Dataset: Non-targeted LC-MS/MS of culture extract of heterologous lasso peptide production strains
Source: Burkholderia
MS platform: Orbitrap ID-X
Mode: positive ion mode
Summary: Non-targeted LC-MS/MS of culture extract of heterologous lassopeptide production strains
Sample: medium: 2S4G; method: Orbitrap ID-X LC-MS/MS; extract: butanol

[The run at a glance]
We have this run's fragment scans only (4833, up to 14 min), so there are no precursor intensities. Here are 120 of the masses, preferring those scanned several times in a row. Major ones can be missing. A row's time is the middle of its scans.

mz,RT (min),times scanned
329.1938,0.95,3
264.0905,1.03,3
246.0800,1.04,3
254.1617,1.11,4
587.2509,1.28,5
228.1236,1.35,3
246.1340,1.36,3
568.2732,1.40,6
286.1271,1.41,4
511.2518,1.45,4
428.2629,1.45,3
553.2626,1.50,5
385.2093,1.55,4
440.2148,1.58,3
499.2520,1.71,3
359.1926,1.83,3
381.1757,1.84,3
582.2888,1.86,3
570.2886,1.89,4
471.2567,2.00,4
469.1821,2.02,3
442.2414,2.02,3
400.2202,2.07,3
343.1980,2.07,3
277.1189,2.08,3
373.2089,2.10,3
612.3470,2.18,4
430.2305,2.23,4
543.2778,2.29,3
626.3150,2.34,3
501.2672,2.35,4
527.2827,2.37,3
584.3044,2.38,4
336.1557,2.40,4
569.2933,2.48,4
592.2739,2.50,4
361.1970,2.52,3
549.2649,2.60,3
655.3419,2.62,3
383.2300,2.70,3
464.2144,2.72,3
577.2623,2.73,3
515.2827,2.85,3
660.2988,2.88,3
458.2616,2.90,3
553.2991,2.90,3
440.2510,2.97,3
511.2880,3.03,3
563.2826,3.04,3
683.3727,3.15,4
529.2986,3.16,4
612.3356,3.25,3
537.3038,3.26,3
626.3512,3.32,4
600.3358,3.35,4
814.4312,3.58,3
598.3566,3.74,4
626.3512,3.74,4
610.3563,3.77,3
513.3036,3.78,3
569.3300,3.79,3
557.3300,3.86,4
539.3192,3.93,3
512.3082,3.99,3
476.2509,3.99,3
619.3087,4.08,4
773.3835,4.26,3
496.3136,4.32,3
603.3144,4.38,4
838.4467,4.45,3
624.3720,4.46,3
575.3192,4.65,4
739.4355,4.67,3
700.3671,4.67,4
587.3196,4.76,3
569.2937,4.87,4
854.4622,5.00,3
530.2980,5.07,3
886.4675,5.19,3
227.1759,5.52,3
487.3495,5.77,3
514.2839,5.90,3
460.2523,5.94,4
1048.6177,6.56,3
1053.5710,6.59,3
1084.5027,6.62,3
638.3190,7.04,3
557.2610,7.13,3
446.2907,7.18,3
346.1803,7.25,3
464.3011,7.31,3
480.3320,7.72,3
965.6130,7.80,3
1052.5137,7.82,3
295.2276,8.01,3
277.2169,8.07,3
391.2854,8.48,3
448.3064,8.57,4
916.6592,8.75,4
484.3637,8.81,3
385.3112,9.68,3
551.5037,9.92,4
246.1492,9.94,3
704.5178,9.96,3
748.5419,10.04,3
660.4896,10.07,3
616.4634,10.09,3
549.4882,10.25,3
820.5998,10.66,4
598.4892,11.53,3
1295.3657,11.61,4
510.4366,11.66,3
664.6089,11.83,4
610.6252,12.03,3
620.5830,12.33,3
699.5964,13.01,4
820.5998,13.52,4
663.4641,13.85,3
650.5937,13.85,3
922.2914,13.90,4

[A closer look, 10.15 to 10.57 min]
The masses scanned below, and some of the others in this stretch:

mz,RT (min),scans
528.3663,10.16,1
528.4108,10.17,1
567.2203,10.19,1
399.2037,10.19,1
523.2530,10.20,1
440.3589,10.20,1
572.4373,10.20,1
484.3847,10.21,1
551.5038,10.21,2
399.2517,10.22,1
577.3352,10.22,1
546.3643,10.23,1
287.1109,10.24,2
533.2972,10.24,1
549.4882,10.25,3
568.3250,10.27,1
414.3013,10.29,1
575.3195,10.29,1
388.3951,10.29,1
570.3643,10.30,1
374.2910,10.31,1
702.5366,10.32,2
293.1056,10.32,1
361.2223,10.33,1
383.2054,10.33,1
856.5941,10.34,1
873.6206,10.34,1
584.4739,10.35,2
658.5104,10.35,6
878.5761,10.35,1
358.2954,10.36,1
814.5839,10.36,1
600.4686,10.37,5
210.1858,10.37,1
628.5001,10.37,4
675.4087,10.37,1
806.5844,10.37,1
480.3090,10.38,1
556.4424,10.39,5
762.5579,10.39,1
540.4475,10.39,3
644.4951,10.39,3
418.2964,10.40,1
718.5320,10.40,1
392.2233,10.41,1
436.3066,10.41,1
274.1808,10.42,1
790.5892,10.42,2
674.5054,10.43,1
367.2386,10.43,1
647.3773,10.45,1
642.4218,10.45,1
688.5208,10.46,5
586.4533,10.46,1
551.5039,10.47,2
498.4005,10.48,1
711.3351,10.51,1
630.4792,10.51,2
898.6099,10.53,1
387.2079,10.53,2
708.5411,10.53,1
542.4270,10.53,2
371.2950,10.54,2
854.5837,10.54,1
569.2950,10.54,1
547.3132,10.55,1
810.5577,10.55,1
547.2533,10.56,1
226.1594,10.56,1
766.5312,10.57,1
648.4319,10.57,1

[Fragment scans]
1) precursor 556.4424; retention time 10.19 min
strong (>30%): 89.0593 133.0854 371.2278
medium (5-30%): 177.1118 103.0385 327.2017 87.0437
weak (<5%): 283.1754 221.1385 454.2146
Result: Likely Octaethylene glycol monododecyl ether, CCCCCCCCCCCCOCCOCCOCCOCCOCCOCCOCCOCCO or a close isomer (C28H58O9, [M+NH4]+). Likely class: Organooxygen compounds.
Peaks: 371.2278: C16H35O9+; 327.2017: C14H31O8+; 177.1118: C8H17O4+; 133.0854: C6H13O3+; 103.0385: C4H7O3+; 89.0593: C4H9O2+; 87.0437: C4H7O2+

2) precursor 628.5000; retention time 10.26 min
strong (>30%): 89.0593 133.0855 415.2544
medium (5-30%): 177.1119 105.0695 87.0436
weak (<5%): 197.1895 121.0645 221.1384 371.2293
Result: Tentatively CCCCCCCCCCCCCCOCCOCCOCCOCCOCCOCCOCCOCCOCCO or a related isomer (C32H66O10, [M+NH4]+). Likely class: Organooxygen compounds.
Peaks: 415.2544: C18H39O10+; 177.1119: C8H17O4+; 133.0855: C6H13O3+; 105.0695: C8H9+; 89.0593: C4H9O2+; 87.0436: C4H7O2+

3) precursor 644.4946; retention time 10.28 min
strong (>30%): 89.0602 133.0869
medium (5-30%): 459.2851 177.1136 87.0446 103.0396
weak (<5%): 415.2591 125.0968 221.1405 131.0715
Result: C32H70NO11+; most likely C32H66O11 as [M+NH4]+. No structure assigned. Likely class: Organooxygen compounds. This scan alone may not settle the call.
Candidates for C32H66O11 [M+NH4]+, with the chance of each: CCCCCCCCCCCCOCCOCCOCCOCCOCCOCCOCCOCCOCCOCCO 0.26; CCCCCCOCCOCCOCCOCCOCCOCCOCCOCCOCCOCCOCCCCCC 0.09; none of these 0.65
Peaks: 133.0869: C6H13O3+; 103.0396: C4H7O3+; 89.0602: C4H9O2+; 87.0446: C4H7O2+

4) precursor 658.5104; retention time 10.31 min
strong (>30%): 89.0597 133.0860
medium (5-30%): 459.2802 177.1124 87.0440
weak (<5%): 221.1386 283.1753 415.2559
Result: C33H72NO11+; most likely C33H68O11 as [M+NH4]+. No structure assigned. Likely class: Organooxygen compounds.
Candidates for C33H68O11 [M+NH4]+, with the chance of each: C13-Alcohol-10-ethoxylate, CCCCCCCCCCCCCOCCOCCOCCOCCOCCOCCOCCOCCOCCOCCO 0.23; CCCCCCCCCCCC(C)OCCOCCOCCOCCOCCOCCOCCOCCOCCOCCO 0.20; CC(C)CCCCCCCCCCOCCOCCOCCOCCOCCOCCOCCOCCOCCOCCO 0.05; none of these 0.52
Peaks: 459.2802: C20H43O11+; 177.1124: C8H17O4+; 133.0860: C6H13O3+; 89.0597: C4H9O2+; 87.0440: C4H7O2+

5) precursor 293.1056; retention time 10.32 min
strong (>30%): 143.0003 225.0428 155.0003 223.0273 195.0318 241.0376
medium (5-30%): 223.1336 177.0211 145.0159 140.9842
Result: Precursor loses C5H8 to 225.0428.

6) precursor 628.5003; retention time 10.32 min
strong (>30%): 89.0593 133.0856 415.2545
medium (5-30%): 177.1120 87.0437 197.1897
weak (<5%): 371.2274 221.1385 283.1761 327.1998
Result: Tentatively CCCCCCCCCCCCCCOCCOCCOCCOCCOCCOCCOCCOCCOCCO or a related isomer (C32H66O10, [M+NH4]+). Likely class: Organooxygen compounds.
Peaks: 415.2545: C18H39O10+; 197.1897: C13H25O+; 177.1120: C8H17O4+; 133.0856: C6H13O3+; 89.0593: C4H9O2+; 87.0437: C4H7O2+

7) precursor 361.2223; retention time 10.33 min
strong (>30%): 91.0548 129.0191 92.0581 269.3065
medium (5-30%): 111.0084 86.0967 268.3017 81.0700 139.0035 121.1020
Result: Low-mass fragments fit 111.0084 C5H3O3+, 91.0548 C7H7+, 86.0967 C5H12N+, 81.0700 C6H9+. Commonly read as 91.0548 (benzyl or tropylium), though other structures fit.

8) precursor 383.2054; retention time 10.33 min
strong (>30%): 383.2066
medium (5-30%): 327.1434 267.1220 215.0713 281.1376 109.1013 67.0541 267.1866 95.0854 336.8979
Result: Precursor loses C4H8 to 327.1434. Low-mass fragments fit 109.1013 C8H13+, 95.0854 C7H11+, 67.0541 C5H7+.

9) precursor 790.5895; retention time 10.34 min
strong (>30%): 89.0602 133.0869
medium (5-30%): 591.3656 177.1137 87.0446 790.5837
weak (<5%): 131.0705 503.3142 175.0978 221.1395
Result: [M+NH4]+ of C39H80O14, probably CC(O)COC(C)COC(C)COC(C)COC(C)COC(C)COC(C)COC(C)COC(C)COC(C)COC(C)COC(C)COC(C)CO. Likely class: Organooxygen compounds. This scan alone may not settle the call.
Candidates for C39H80O14 [M+NH4]+, with the chance of each: CC(O)COC(C)COC(C)COC(C)COC(C)COC(C)COC(C)COC(C)COC(C)COC(C)COC(C)COC(C)COC(C)CO 0.71; none of these 0.29
Peaks: 790.5837: C39H84NO14+ (precursor); 133.0869: C6H13O3+; 131.0705: C6H11O3+; 89.0602: C4H9O2+ from *COC(C)CO; 87.0446: C4H7O2+

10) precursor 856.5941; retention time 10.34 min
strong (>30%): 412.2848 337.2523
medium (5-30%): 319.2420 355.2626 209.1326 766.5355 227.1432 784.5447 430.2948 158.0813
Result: Tentatively CC(CCC(=O)OC1CCC2(C)C(C1)CC(O)C1C2CC(O)C2(C)C(C(C)CCC(=O)NCC(=O)O)CCC12)C1CCC2C3C(O)CC4CC(O)CCC4(C)C3CC(O)C12C or a related isomer (C50H81NO10, [M+H]+). Likely class: Steroids and steroid derivatives.
Candidates for C50H81NO10 [M+H]+, with the chance of each: CC(CCC(=O)OC1CCC2(C)C(C1)CC(O)C1C2CC(O)C2(C)C(C(C)CCC(=O)NCC(=O)O)CCC12)C1CCC2C3C(O)CC4CC(O)CCC4(C)C3CC(O)C12C 0.30; CC(CCC(=O)NCC(=O)OC1CCC2(C)C(C1)CC(O)C1C2CC(O)C2(C)C(C(C)CCC(=O)O)CCC12)C1CCC2C3C(O)CC4CC(O)CCC4(C)C3CC(O)C12C 0.25; none of these 0.45
Peaks: 430.2948: C26H40NO4+; 412.2848: C26H38NO3+; 355.2626: C24H35O2+; 337.2523: C24H33O+; 319.2420: C24H31+; 227.1432: C16H19O+; 209.1326: C16H17+; 158.0813: C7H12NO3+

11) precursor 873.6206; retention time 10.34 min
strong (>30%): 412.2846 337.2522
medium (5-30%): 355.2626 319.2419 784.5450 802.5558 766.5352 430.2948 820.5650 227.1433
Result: Comes out with scan 10, and together they fit one molecule, C50H81NO10, as [M+H]+ there and [M+NH4]+ here. Tentatively CC(CCC(=O)OC1CCC2(C)C(C1)CC(O)C1C2CC(O)C2(C)C(C(C)CCC(=O)NCC(=O)O)CCC12)C1CCC2C3C(O)CC4CC(O)CCC4(C)C3CC(O)C12C or a related isomer (C50H81NO10, [M+NH4]+). Likely class: Steroids and steroid derivatives.
Candidates for C50H81NO10 [M+NH4]+, with the chance of each: CC(CCC(=O)OC1CCC2(C)C(C1)CC(O)C1C2CC(O)C2(C)C(C(C)CCC(=O)NCC(=O)O)CCC12)C1CCC2C3C(O)CC4CC(O)CCC4(C)C3CC(O)C12C 0.29; CC(CCC(=O)NCC(=O)OC1CCC2(C)C(C1)CC(O)C1C2CC(O)C2(C)C(C(C)CCC(=O)O)CCC12)C1CCC2C3C(O)CC4CC(O)CCC4(C)C3CC(O)C12C 0.23; none of these 0.48
Peaks: 430.2948: C26H40NO4+; 412.2846: C26H38NO3+; 355.2626: C24H35O2+; 337.2522: C24H33O+; 319.2419: C24H31+; 227.1433: C16H19O+

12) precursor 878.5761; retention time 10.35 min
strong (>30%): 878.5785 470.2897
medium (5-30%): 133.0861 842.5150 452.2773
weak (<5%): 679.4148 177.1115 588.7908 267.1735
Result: Appears at about the same time as scan 10, and together they fit one molecule, C50H81NO10, as [M+H]+ there and [M+Na]+ here. So this ion is probably C50H81NNaO10+.
Peaks: 878.5785: C50H81NNaO10+ (precursor); 452.2773: C26H39NNaO4+; 267.1735: C19H23O+

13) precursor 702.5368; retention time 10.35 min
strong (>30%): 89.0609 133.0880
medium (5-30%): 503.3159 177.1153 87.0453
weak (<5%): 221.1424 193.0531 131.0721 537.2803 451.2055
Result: Tentative composition C35H76NO12+.

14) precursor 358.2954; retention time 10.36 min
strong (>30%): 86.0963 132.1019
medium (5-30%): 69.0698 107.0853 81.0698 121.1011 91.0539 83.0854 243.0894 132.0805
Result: Composition C20H40NO4+; not identified further. Likely class: Carboxylic acids and derivatives.
Peaks: 132.1019: C6H14NO2+; 132.0805: C9H10N+; 121.1011: C9H13+; 107.0853: C8H11+; 91.0539: C7H7+; 86.0963: C5H12N+; 83.0854: C6H11+; 81.0698: C6H9+; 69.0698: C5H9+

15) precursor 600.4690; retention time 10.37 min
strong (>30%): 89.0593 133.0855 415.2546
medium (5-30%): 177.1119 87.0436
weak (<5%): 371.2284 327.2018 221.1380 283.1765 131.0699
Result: Likely Polidocanol, CCCCCCCCCCCCOCCOCCOCCOCCOCCOCCOCCOCCOCCO or a close isomer (C30H62O10, [M+NH4]+). Likely class: Organooxygen compounds.
Peaks: 415.2546: C18H39O10+; 371.2284: C16H35O9+; 177.1119: C8H17O4+; 133.0855: C6H13O3+; 89.0593: C4H9O2+; 87.0436: C4H7O2+

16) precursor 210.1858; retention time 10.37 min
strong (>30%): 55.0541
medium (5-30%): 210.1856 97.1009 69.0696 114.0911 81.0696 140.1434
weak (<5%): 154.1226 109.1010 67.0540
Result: Composition C13H24NO+; not identified further.
Peaks: 210.1856: C13H24NO+ (precursor); 154.1226: C9H16NO+; 140.1434: C9H18N+; 114.0911: C6H12NO+; 109.1010: C8H13+; 97.1009: C7H13+; 81.0696: C6H9+; 69.0696: C5H9+; 55.0541: C4H7+

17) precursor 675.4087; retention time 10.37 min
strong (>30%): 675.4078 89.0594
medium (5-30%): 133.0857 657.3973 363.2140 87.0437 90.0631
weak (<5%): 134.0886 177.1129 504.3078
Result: C36H60NaO10+; most likely C36H60O10 as [M+Na]+. No structure assigned.
Candidates for C36H60O10 [M+Na]+, with the chance of each: Fumihopaside A, CC(O)(C(=O)O)C1CCC2(C)C1CCC1(C)C2CCC2C3(C)CCC(O)C(C)(COC4OC(CO)C(O)C(O)C4O)C3CCC21C 0.12; CC(C)(O)C1CCC(C)(C2C(O)CC3(C)C4CC(O)C5C(C)(C)C(OC6OC(CO)C(O)C(O)C6O)CCC56CC46CCC23C)O1 0.06; none of these 0.82
Peaks: 675.4078: C36H60NaO10+ (precursor); 657.3973: C36H58NaO9+; 363.2140: C19H32NaO5+; 87.0437: C4H7O2+

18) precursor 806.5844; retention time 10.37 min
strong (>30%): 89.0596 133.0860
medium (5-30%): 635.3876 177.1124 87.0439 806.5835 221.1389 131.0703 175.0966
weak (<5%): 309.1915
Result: C39H84NO15+; most likely C39H80O15 as [M+NH4]+. No structure assigned. Likely class: Organooxygen compounds.
Peaks: 806.5835: C39H84NO15+ (precursor); 635.3876: C28H59O15+; 309.1915: C14H29O7+; 221.1389: C10H21O5+; 177.1124: C8H17O4+; 175.0966: C8H15O4+; 133.0860: C6H13O3+; 131.0703: C6H11O3+; 89.0596: C4H9O2+; 87.0439: C4H7O2+

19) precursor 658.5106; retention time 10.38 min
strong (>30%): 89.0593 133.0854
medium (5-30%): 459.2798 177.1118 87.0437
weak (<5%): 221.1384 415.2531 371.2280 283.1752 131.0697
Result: C33H72NO11+; most likely C33H68O11 as [M+NH4]+. No structure assigned. Likely class: Organooxygen compounds.
Candidates for C33H68O11 [M+NH4]+, with the chance of each: C13-Alcohol-10-ethoxylate, CCCCCCCCCCCCCOCCOCCOCCOCCOCCOCCOCCOCCOCCOCCO 0.23; CCCCCCCCCCCC(C)OCCOCCOCCOCCOCCOCCOCCOCCOCCOCCO 0.20; CC(C)CCCCCCCCCCOCCOCCOCCOCCOCCOCCOCCOCCOCCOCCO 0.05; none of these 0.52
Peaks: 459.2798: C20H43O11+; 177.1118: C8H17O4+; 133.0854: C6H13O3+; 89.0593: C4H9O2+; 87.0437: C4H7O2+

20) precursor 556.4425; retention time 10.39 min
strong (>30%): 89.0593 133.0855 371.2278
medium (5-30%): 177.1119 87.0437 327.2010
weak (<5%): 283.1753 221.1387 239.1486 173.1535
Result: Likely Octaethylene glycol monododecyl ether, CCCCCCCCCCCCOCCOCCOCCOCCOCCOCCOCCOCCO or a close isomer (C28H58O9, [M+NH4]+). Likely class: Organooxygen compounds.
Peaks: 371.2278: C16H35O9+; 327.2010: C14H31O8+; 283.1753: C12H27O7+; 177.1119: C8H17O4+; 133.0855: C6H13O3+; 89.0593: C4H9O2+; 87.0437: C4H7O2+

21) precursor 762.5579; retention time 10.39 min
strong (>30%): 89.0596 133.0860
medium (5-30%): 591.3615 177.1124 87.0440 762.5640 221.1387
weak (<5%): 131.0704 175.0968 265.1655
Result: Tentative composition C37H80NO14+. Likely class: Organooxygen compounds.
Candidates for C37H76O14 [M+NH4]+, with the chance of each: CCCCCCCCCCCOCCOCCOCCOCCOCCOCCOCCOCCOCCOCCOCCOCCOCCO 0.49; none of these 0.51
Peaks: 762.5640: C37H80NO14+ (precursor); 221.1387: C10H21O5+; 177.1124: C8H17O4+; 175.0968: C8H15O4+; 133.0860: C6H13O3+; 131.0704: C6H11O3+; 89.0596: C4H9O2+; 87.0440: C4H7O2+

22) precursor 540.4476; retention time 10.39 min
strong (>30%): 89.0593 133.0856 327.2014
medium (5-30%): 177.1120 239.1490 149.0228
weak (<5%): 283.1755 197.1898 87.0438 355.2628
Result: Tentatively CCCCCCCCCCCCCCOCCOCCOCCOCCOCCOCCOCCO or a related isomer (C28H58O8, [M+NH4]+). Likely class: Organooxygen compounds.
Peaks: 327.2014: C14H31O8+; 283.1755: C12H27O7+; 239.1490: C10H23O6+; 197.1898: C13H25O+; 87.0438: C4H7O2+

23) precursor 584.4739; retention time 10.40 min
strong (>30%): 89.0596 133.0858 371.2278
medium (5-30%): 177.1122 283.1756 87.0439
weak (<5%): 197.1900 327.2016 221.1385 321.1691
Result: Tentatively CCCCCCCCCCCCCCOCCOCCOCCOCCOCCOCCOCCOCCO or a related isomer (C30H62O9, [M+NH4]+). Likely class: Organooxygen compounds.
Peaks: 371.2278: C16H35O9+; 327.2016: C14H31O8+; 283.1756: C12H27O7+; 197.1900: C13H25O+; 177.1122: C8H17O4+; 133.0858: C6H13O3+; 89.0596: C4H9O2+; 87.0439: C4H7O2+

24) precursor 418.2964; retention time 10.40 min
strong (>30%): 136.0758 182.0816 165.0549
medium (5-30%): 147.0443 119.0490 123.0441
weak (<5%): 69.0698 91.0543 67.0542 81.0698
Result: C25H40NO4+; most likely C25H39NO4 as [M+H]+. No structure assigned. Likely class: Carboxylic acids and derivatives.
Peaks: 182.0816: C9H12NO3+; 165.0549: C9H9O3+; 147.0443: C9H7O2+; 136.0758: C8H10NO+; 123.0441: C7H7O2+; 119.0490: C8H7O+; 91.0543: C7H7+; 69.0698: C5H9+; 67.0542: C5H7+

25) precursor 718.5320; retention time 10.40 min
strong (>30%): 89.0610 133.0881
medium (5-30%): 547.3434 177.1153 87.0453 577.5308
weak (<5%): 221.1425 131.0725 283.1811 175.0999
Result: Tentative composition C35H76NO13+.

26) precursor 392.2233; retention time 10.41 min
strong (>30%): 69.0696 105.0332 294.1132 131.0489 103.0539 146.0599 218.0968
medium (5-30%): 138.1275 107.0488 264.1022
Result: The ion is best explained as C25H30NO3+.
Peaks: 294.1132: C18H16NO3+; 264.1022: C17H14NO2+; 218.0968: C16H12N+; 146.0599: C9H8NO+; 138.1275: C9H16N+; 131.0489: C9H7O+; 107.0488: C7H7O+; 105.0332: C7H5O+; 103.0539: C8H7+; 69.0696: C5H9+

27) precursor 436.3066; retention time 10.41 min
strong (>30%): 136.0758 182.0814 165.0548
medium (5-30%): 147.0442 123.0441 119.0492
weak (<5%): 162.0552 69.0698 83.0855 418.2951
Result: C25H42NO5+; most likely C25H41NO5 as [M+H]+. No structure assigned. Likely class: Carboxylic acids and derivatives.
Peaks: 182.0814: C9H12NO3+; 165.0548: C9H9O3+; 162.0552: C9H8NO2+; 147.0442: C9H7O2+; 136.0758: C8H10NO+; 123.0441: C7H7O2+; 119.0492: C8H7O+

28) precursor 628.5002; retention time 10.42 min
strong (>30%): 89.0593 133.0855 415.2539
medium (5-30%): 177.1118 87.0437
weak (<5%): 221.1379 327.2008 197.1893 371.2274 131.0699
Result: Tentatively CCCCCCCCCCCCCCOCCOCCOCCOCCOCCOCCOCCOCCOCCO or a related isomer (C32H66O10, [M+NH4]+). Likely class: Organooxygen compounds.
Peaks: 415.2539: C18H39O10+; 177.1118: C8H17O4+; 133.0855: C6H13O3+; 89.0593: C4H9O2+; 87.0437: C4H7O2+

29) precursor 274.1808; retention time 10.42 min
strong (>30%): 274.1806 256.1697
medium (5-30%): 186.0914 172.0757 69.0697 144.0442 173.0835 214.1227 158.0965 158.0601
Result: C17H24NO2+; most likely C17H23NO2 as [M+H]+. No structure assigned.
Peaks: 274.1806: C17H24NO2+ (precursor); 256.1697: C17H22NO+; 214.1227: C14H16NO+; 186.0914: C12H12NO+; 173.0835: C11H11NO+•; 172.0757: C11H10NO+; 158.0965: C11H12N+; 158.0601: C10H8NO+; 144.0442: C9H6NO+; 69.0697: C5H9+

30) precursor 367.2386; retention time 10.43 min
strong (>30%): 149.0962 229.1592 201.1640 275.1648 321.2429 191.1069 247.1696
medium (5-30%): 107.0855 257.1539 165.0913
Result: Low-mass fragments fit 165.0913 C10H13O2+, 149.0962 C10H13O+, 107.0855 C8H11+. Formula candidates: C23H31N2O2+ 0.46.

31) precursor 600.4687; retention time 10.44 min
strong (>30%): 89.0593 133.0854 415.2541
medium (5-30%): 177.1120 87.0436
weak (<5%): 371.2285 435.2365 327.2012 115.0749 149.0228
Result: Likely Polidocanol, CCCCCCCCCCCCOCCOCCOCCOCCOCCOCCOCCOCCOCCO or a close isomer (C30H62O10, [M+NH4]+). Likely class: Organooxygen compounds.
Peaks: 415.2541: C18H39O10+; 177.1120: C8H17O4+; 133.0854: C6H13O3+; 89.0593: C4H9O2+; 87.0436: C4H7O2+

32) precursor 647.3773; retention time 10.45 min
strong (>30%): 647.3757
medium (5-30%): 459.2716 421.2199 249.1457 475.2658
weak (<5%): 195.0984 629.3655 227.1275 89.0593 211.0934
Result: Tentative composition C34H56NaO10+.
Peaks: 647.3757: C34H56NaO10+ (precursor); 629.3655: C34H54NaO9+; 475.2658: C25H40NaO7+; 459.2716: C25H40NaO6+; 421.2199: C21H34NaO7+; 249.1457: C13H22NaO3+; 227.1275: C12H19O4+; 211.0934: C9H16NaO4+; 195.0984: C9H16NaO3+

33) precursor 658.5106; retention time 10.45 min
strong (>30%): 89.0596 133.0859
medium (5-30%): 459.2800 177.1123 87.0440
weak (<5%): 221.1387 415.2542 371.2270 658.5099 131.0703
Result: C33H72NO11+; most likely C33H68O11 as [M+NH4]+. No structure assigned. Likely class: Organooxygen compounds.
Candidates for C33H68O11 [M+NH4]+, with the chance of each: C13-Alcohol-10-ethoxylate, CCCCCCCCCCCCCOCCOCCOCCOCCOCCOCCOCCOCCOCCOCCO 0.23; CCCCCCCCCCCC(C)OCCOCCOCCOCCOCCOCCOCCOCCOCCOCCO 0.20; CC(C)CCCCCCCCCCOCCOCCOCCOCCOCCOCCOCCOCCOCCOCCO 0.05; none of these 0.52
Peaks: 658.5099: C33H72NO11+ (precursor); 459.2800: C20H43O11+; 221.1387: C10H21O5+; 177.1123: C8H17O4+; 133.0859: C6H13O3+; 89.0596: C4H9O2+; 87.0440: C4H7O2+

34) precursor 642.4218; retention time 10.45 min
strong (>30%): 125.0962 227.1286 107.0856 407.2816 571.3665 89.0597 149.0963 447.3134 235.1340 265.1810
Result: C34H60NO10+; most likely C34H56O10 as [M+NH4]+. No structure assigned.
Peaks: 265.1810: C16H25O3+; 235.1340: C14H19O3+; 227.1286: C12H19O4+; 149.0963: C10H13O+; 125.0962: C8H13O+; 107.0856: C8H11+

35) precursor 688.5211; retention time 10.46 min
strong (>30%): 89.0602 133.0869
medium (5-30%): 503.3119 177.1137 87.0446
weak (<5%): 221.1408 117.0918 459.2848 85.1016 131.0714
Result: C34H74NO12+; most likely C34H70O12 as [M+NH4]+. No structure assigned. Likely class: Organooxygen compounds.
Candidates for C34H70O12 [M+NH4]+, with the chance of each: CCCCCCCCCCCCOCCOCCOCCOCCOCCOCCOCCOCCOCCOCCOCCO 0.36; CCCCCCCCCCC(C)OCCOCCOCCOCCOCCOCCOCCOCCOCCOCCOCCO (in silico) 0.04; none of these 0.60
Peaks: 133.0869: C6H13O3+; 89.0602: C4H9O2+; 87.0446: C4H7O2+

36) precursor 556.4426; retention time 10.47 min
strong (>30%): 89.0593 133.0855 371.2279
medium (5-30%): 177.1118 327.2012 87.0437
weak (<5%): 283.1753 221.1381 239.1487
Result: Likely Octaethylene glycol monododecyl ether, CCCCCCCCCCCCOCCOCCOCCOCCOCCOCCOCCOCCO or a close isomer (C28H58O9, [M+NH4]+). Likely class: Organooxygen compounds.
Peaks: 371.2279: C16H35O9+; 327.2012: C14H31O8+; 283.1753: C12H27O7+; 177.1118: C8H17O4+; 133.0855: C6H13O3+; 89.0593: C4H9O2+; 87.0437: C4H7O2+

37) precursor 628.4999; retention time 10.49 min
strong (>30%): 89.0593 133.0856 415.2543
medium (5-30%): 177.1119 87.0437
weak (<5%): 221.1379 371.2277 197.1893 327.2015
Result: Tentatively CCCCCCCCCCCCCCOCCOCCOCCOCCOCCOCCOCCOCCOCCO or a related isomer (C32H66O10, [M+NH4]+). Likely class: Organooxygen compounds.
Peaks: 415.2543: C18H39O10+; 177.1119: C8H17O4+; 133.0856: C6H13O3+; 89.0593: C4H9O2+; 87.0437: C4H7O2+

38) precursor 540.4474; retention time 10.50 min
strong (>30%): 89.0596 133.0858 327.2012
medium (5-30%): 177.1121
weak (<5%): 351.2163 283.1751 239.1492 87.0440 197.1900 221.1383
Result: Tentatively CCCCCCCCCCCCCCOCCOCCOCCOCCOCCOCCOCCO or a related isomer (C28H58O8, [M+NH4]+). Likely class: Organooxygen compounds.
Peaks: 327.2012: C14H31O8+; 283.1751: C12H27O7+; 239.1492: C10H23O6+; 87.0440: C4H7O2+

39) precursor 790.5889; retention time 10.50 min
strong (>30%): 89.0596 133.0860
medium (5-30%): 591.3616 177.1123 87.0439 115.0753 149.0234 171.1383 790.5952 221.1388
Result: C39H84NO14+; most likely C39H80O14 as [M+NH4]+. No structure assigned. Likely class: Organooxygen compounds.
Peaks: 790.5952: C39H84NO14+ (precursor); 221.1388: C10H21O5+; 177.1123: C8H17O4+; 171.1383: C10H19O2+; 149.0234: C8H5O3+; 133.0860: C6H13O3+; 115.0753: C6H11O2+; 89.0596: C4H9O2+; 87.0439: C4H7O2+

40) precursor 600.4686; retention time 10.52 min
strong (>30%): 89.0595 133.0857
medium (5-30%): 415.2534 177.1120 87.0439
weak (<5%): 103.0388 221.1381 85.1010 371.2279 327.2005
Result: Likely Polidocanol, CCCCCCCCCCCCOCCOCCOCCOCCOCCOCCOCCOCCOCCO or a close isomer (C30H62O10, [M+NH4]+). Likely class: Organooxygen compounds.
Peaks: 415.2534: C18H39O10+; 221.1381: C10H21O5+; 177.1120: C8H17O4+; 133.0857: C6H13O3+; 103.0388: C4H7O3+; 89.0595: C4H9O2+; 87.0439: C4H7O2+

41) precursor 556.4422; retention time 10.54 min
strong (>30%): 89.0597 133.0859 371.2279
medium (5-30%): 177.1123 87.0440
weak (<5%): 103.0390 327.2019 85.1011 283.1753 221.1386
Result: Likely Octaethylene glycol monododecyl ether, CCCCCCCCCCCCOCCOCCOCCOCCOCCOCCOCCOCCO or a close isomer (C28H58O9, [M+NH4]+). Likely class: Organooxygen compounds.
Peaks: 371.2279: C16H35O9+; 327.2019: C14H31O8+; 177.1123: C8H17O4+; 133.0859: C6H13O3+; 103.0390: C4H7O3+; 89.0597: C4H9O2+; 87.0440: C4H7O2+; 85.1011: C6H13+

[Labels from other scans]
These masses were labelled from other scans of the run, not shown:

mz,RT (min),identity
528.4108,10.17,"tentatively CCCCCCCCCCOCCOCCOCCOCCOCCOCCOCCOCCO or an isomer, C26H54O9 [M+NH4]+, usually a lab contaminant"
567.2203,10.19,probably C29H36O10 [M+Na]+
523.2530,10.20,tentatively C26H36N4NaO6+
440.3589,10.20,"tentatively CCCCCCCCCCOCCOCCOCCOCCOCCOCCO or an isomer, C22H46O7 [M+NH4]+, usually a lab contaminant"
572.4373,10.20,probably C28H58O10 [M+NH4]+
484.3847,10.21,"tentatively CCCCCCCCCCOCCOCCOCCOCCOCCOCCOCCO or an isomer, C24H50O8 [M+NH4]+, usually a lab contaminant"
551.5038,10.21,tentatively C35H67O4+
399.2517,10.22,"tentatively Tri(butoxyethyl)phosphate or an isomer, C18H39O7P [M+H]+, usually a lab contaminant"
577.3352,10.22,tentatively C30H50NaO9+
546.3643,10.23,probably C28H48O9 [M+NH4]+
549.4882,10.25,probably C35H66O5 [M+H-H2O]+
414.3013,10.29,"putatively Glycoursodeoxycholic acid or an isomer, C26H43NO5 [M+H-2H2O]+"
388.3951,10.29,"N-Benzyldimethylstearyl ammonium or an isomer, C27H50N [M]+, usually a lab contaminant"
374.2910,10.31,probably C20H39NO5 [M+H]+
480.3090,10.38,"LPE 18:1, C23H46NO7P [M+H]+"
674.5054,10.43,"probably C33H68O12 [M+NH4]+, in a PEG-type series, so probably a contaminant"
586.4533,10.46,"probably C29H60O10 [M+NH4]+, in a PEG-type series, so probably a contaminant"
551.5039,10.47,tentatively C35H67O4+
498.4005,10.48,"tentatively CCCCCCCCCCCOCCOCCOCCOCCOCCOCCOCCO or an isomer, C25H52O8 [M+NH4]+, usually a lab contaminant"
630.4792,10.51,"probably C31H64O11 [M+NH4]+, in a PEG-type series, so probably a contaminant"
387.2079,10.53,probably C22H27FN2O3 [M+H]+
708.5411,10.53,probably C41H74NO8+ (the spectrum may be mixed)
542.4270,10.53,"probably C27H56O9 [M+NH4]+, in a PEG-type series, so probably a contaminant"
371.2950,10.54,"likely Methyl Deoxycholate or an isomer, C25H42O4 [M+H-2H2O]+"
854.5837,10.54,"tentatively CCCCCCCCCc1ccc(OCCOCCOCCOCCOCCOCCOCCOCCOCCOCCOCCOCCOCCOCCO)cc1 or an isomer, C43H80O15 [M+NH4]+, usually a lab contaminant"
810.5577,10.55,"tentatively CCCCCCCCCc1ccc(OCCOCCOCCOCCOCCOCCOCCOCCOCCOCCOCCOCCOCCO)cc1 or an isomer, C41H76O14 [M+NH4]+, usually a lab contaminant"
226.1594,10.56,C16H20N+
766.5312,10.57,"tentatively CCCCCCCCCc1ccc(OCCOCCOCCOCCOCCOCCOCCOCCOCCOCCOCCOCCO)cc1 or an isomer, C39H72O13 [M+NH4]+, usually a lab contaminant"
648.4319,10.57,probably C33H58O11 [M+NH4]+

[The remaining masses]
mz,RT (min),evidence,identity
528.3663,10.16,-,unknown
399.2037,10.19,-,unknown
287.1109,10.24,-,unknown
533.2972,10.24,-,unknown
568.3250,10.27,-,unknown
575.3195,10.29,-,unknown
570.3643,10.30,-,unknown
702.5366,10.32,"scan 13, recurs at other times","tentatively C35H76NO12+ (perhaps background, or a peak's tail)"
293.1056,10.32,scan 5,unknown
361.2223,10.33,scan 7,unknown
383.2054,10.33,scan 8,unknown
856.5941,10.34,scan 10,"tentatively CC(CCC(=O)OC1CCC2(C)C(C1)CC(O)C1C2CC(O)C2(C)C(C(C)CCC(=O)NCC(=O)O)CCC12)C1CCC2C3C(O)CC4CC(O)CCC4(C)C3CC(O)C12C or an isomer, C50H81NO10 [M+H]+"
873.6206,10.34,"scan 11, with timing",probably [M+NH4]+ of the molecule that gives 856.5941 (C50H81NO10)
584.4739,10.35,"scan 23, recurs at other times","tentatively CCCCCCCCCCCCCCOCCOCCOCCOCCOCCOCCOCCOCCO or an isomer, C30H62O9 [M+NH4]+, usually a lab contaminant (perhaps background, or a peak's tail)"
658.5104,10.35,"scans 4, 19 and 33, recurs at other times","probably C33H68O11 [M+NH4]+ (perhaps background, or a peak's tail)"
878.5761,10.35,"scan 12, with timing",probably [M+Na]+ of the molecule that gives 856.5941 (C50H81NO10)
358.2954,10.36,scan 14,C20H40NO4+
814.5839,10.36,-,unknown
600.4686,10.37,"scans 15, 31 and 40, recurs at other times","likely Polidocanol or an isomer, C30H62O10 [M+NH4]+, usually a lab contaminant (perhaps background, or a peak's tail)"
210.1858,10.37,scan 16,C13H24NO+
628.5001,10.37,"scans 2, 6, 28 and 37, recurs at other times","tentatively CCCCCCCCCCCCCCOCCOCCOCCOCCOCCOCCOCCOCCOCCO or an isomer, C32H66O10 [M+NH4]+, usually a lab contaminant (perhaps background, or a peak's tail)"
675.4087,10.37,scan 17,probably C36H60O10 [M+Na]+
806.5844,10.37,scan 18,probably C39H80O15 [M+NH4]+
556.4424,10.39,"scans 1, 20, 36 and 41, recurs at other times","likely Octaethylene glycol monododecyl ether or an isomer, C28H58O9 [M+NH4]+, usually a lab contaminant (perhaps background, or a peak's tail)"
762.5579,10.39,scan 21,tentatively C37H80NO14+
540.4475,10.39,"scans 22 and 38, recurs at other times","tentatively CCCCCCCCCCCCCCOCCOCCOCCOCCOCCOCCOCCO or an isomer, C28H58O8 [M+NH4]+, usually a lab contaminant (perhaps background, or a peak's tail)"
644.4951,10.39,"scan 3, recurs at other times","probably C32H66O11 [M+NH4]+ (perhaps background, or a peak's tail)"
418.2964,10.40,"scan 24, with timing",probably [M+H-H2O]+ of the molecule that gives 436.3066 (C25H41NO5)
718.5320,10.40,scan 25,"tentatively C35H76NO13+, in a PEG-type series, so probably a contaminant"
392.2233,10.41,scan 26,C25H30NO3+
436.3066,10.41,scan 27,probably C25H41NO5 [M+H]+
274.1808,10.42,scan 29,probably C17H23NO2 [M+H]+
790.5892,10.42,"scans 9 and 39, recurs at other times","likely CC(O)COC(C)COC(C)COC(C)COC(C)COC(C)COC(C)COC(C)COC(C)COC(C)COC(C)COC(C)COC(C)CO, C39H80O14 [M+NH4]+, usually a lab contaminant (perhaps background, or a peak's tail)"
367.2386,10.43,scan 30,unknown
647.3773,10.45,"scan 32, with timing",probably [M+Na]+ of the molecule that gives 642.4218 (C34H56O10)
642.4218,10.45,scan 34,probably C34H56O10 [M+NH4]+
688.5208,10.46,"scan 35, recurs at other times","probably C34H70O12 [M+NH4]+ (perhaps background, or a peak's tail)"
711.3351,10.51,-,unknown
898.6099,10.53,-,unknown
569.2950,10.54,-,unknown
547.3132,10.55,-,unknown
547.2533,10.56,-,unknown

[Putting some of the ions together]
- At 10.34 min, 3 masses probably come from one molecule, tentatively CC(CCC(=O)OC1CCC2(C)C(C1)CC(O)C1C2CC(O)C2(C)C(C(C)CCC(=O)NCC(=O)O)CCC12)C1CCC2C3C(O)CC4CC(O)CCC4(C)C3CC(O)C12C or an isomer (C50H81NO10): 856.5941 [M+H]+, 878.5761 [M+Na]+ and 873.6206 [M+NH4]+.
- At 10.41 min, 2 masses probably come from one molecule, C25H41NO5: 436.3066 [M+H]+ and 418.2964 [M+H-H2O]+.
- At 10.45 min, 2 masses probably come from one molecule, C34H56O10: 642.4218 [M+NH4]+ and 647.3773 [M+Na]+.